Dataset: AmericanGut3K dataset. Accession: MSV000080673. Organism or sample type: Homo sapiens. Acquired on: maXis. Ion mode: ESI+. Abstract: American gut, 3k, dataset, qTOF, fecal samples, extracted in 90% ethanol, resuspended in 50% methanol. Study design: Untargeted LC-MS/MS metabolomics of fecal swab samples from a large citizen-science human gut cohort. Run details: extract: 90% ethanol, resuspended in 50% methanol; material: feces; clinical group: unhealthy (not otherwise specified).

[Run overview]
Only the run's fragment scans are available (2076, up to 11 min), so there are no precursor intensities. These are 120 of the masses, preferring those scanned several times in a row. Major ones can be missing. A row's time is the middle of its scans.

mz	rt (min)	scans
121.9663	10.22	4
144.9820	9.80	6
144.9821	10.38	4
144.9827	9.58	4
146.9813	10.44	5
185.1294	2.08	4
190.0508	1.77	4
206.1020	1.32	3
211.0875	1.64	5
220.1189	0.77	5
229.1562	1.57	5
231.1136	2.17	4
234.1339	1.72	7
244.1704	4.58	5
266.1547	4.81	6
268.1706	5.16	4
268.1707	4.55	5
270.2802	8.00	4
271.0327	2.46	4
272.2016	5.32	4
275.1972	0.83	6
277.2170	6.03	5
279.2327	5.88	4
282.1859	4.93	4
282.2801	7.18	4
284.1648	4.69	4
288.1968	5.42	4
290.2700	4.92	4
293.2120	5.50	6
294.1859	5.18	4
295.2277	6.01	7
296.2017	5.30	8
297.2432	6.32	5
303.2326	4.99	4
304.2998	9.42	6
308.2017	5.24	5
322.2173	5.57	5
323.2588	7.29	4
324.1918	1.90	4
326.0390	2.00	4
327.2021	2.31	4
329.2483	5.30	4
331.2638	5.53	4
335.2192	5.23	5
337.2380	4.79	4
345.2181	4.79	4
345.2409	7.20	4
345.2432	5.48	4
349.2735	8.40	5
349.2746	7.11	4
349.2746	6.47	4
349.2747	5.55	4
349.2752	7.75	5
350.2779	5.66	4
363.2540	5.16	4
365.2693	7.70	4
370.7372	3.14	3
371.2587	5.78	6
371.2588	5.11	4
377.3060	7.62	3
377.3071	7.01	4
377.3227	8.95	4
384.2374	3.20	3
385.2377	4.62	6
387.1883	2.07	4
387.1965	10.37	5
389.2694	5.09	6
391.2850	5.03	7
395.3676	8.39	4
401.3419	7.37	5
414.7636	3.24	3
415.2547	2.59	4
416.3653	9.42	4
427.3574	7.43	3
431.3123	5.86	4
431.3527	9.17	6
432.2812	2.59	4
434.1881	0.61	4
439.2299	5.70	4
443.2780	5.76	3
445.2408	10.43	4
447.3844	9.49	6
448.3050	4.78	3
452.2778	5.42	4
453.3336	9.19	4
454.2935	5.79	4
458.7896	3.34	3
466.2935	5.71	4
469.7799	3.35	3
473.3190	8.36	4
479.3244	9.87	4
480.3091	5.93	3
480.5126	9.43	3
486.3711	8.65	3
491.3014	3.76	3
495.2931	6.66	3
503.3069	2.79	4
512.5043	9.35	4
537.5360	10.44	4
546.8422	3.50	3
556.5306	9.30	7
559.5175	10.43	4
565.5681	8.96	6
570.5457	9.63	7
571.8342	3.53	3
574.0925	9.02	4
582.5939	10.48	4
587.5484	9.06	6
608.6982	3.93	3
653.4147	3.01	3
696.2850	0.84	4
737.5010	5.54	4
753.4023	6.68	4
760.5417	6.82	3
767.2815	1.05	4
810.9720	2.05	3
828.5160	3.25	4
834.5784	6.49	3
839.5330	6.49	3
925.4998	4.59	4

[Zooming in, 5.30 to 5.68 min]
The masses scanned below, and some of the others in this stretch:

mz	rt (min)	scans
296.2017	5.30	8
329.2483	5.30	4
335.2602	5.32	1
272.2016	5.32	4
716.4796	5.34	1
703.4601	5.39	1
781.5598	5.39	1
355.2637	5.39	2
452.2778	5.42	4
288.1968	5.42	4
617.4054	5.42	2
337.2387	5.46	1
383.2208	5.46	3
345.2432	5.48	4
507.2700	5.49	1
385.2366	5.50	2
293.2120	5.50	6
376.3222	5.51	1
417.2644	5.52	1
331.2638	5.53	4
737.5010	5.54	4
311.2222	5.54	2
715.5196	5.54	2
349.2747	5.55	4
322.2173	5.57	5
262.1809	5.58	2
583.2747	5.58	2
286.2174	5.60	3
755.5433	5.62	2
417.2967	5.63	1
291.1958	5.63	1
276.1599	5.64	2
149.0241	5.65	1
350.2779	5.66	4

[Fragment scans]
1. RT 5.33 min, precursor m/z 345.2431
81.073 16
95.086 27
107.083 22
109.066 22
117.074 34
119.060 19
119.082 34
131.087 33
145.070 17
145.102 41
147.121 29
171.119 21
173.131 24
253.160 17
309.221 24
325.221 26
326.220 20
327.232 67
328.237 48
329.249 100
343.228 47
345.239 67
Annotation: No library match. No formula scored well. Small ions: 145.102 C11H13+, 131.087 C10H11+, 109.066 C7H9O+, 95.086 C7H11+.

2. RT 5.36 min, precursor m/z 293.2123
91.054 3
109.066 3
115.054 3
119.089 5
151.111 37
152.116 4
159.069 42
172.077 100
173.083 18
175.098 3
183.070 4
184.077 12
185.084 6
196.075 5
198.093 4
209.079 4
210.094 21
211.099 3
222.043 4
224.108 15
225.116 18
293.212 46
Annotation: Best ion formula, uncertain: C18H29O3+. This scan alone may not settle the call. Some main peaks are unassigned, so the spectrum may be mixed.

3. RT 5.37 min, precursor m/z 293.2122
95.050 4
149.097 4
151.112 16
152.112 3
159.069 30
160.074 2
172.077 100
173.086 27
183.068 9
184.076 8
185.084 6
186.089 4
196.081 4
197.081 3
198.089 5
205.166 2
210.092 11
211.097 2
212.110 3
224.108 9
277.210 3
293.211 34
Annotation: Best ion formula, uncertain: C18H29O3+. This scan alone may not settle the call. Some main peaks are unassigned, so the spectrum may be mixed.

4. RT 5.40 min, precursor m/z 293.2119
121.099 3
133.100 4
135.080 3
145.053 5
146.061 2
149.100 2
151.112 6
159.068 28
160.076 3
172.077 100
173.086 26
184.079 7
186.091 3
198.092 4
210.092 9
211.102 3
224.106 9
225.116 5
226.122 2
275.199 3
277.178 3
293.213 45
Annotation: Best ion formula, uncertain: C18H29O3+. This scan alone may not settle the call. Some main peaks are unassigned, so the spectrum may be mixed.

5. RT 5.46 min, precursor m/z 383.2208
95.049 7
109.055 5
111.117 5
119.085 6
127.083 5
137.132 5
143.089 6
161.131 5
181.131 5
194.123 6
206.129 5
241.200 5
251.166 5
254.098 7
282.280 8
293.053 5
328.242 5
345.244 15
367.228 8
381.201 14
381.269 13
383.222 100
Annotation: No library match. No formula scored well. Small ions: 111.117 C8H15+.

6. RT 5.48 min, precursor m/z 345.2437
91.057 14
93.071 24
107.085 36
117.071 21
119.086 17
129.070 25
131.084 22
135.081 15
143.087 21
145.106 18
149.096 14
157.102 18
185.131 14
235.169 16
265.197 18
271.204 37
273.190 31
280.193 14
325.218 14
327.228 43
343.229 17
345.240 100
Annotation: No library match. No formula scored well. Small ions: 157.102 C12H13+, 143.087 C11H11+, 129.070 C10H9+, 117.071 C9H9+, 93.071 C7H9+.

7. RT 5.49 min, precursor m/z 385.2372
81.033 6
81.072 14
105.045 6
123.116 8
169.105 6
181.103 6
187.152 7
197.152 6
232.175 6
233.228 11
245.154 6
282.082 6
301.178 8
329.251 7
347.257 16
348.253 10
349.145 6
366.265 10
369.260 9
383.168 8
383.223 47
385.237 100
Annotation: Best ion formula, uncertain: C24H33O4+.

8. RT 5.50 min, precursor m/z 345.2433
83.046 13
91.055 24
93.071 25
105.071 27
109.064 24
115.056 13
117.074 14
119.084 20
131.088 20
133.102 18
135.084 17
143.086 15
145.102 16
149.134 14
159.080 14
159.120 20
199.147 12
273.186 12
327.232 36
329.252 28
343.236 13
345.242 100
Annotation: Composition C22H33O3+; not identified further.

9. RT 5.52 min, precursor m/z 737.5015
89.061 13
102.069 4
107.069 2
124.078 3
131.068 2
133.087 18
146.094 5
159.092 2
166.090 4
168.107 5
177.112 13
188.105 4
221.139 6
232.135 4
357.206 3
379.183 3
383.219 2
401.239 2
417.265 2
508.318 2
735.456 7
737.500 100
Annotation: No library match. No formula scored well. Small ions: 159.092 C10H11N2+, 89.061 C4H9O2+. Commonly read as 89.061 (polyethylene glycol unit), though other structures fit.

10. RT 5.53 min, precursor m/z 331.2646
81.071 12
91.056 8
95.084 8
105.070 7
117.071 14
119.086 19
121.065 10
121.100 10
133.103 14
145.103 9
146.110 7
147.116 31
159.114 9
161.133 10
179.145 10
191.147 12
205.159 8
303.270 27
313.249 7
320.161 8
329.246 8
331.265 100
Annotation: Composition C22H35O2+; not identified further. This scan alone may not settle the call.

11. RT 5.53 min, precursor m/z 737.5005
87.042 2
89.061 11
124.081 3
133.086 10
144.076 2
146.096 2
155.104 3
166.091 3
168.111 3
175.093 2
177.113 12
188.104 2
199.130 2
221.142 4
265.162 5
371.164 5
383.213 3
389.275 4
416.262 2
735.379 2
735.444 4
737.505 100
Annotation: Best ion formula, uncertain: C36H74NaO13+. This ion alone may not settle the call.

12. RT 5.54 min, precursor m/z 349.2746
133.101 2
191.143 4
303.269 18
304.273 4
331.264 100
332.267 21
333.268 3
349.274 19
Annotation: Fragments: 331.264 C22H35O2+, 303.269 C21H35O+. Composition C22H37O3+; not identified further. (p = 1.00)

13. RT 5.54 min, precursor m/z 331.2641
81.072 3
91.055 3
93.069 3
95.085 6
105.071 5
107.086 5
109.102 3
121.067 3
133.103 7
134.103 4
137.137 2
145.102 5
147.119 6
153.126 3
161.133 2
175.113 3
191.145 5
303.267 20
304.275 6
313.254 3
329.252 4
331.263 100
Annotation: Composition C22H35O2+; not identified further. This scan alone may not settle the call.

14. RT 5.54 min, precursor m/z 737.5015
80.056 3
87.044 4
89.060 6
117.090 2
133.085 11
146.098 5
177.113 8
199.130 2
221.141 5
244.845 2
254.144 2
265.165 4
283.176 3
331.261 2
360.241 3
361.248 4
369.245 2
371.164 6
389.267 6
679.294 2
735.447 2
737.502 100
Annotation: Best ion formula, uncertain: C36H74NaO13+. This ion alone may not settle the call.

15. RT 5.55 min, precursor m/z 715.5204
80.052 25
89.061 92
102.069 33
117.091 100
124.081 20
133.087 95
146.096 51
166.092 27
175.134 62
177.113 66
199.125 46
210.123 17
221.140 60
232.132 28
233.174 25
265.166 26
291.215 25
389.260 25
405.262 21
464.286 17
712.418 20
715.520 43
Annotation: Ion C36H75O13+, likely [M+H]+ of C36H74O13; structure open.

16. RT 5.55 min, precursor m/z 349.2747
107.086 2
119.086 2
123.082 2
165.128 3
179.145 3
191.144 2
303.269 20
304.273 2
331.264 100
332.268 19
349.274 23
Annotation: Peaks explained: 331.264 C22H35O2+, 303.269 C21H35O+. Composition C22H37O3+; not identified further. (p = 1.00)

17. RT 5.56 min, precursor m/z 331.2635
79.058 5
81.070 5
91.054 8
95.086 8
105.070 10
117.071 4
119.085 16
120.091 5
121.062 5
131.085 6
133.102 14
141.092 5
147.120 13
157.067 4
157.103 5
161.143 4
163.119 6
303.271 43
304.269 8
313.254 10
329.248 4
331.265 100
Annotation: Assigned product ions: 313.254 C22H33O+, 303.271 C21H35O+, 105.070 C8H9+. Composition C22H35O2+; not identified further. (p = 0.99)

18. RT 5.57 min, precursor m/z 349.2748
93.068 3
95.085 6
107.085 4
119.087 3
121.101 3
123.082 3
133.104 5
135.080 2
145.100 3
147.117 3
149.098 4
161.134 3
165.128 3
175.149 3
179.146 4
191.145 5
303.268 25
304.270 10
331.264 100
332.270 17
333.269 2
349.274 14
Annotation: Best ion formula, uncertain: C22H37O3+. This scan alone may not settle the call. (p = 0.76)

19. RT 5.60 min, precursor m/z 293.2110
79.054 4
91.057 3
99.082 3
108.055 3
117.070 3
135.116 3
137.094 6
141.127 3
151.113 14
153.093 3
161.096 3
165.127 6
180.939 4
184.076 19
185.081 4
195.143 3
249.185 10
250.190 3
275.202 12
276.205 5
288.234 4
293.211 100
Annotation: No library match. No formula scored well. Neutral losses: H2O to 275.202. Small ions: 151.113 C10H15O+, 117.070 C9H9+, 99.082 C6H11O+, 79.054 C6H7+.

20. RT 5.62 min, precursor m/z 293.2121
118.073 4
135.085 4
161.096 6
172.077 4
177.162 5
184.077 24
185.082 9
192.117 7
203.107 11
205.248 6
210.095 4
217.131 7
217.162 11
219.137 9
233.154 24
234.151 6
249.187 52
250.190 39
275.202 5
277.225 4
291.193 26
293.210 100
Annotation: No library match. No formula scored well.

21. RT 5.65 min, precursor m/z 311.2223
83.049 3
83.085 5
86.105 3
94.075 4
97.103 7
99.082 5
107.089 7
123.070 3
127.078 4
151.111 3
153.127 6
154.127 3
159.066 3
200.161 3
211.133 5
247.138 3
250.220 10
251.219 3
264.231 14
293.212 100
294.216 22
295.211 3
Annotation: Ion C18H31O4+, likely [M+H]+ of C18H30O4; structure open. (p = 0.84)

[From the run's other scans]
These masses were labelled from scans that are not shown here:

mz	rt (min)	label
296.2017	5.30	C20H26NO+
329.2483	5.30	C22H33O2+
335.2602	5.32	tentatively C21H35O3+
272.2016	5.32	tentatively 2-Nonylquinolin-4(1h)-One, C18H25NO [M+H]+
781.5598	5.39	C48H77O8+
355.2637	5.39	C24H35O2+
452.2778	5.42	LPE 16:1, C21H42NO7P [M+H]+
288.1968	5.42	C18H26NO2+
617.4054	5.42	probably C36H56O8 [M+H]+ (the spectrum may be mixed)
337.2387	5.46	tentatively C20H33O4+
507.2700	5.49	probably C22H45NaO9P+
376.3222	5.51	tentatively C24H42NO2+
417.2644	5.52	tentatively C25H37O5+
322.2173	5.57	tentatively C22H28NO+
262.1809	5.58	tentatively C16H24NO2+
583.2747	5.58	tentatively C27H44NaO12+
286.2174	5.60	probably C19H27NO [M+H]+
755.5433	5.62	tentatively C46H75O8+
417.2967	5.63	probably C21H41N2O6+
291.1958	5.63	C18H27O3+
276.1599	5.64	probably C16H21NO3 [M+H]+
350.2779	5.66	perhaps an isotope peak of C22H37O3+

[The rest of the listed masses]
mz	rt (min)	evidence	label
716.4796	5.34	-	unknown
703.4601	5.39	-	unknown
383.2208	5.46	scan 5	unknown
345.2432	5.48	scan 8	probably C22H33O3+
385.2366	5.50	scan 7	tentatively C24H33O4+
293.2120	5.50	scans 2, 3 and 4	tentatively C18H29O3+ (the spectrum may be mixed)
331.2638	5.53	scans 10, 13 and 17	probably C22H35O2+
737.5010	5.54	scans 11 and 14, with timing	probably [M+Na]+ of the molecule that gives 715.5196 (C36H74O13)
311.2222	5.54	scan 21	probably C18H30O4 [M+H]+
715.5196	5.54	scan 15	probably C36H74O13 [M+H]+
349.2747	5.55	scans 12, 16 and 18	C22H37O3+
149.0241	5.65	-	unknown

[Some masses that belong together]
- At 5.54 min, 2 masses probably come from one molecule, C36H74O13: 715.5196 [M+H]+ and 737.5010 [M+Na]+.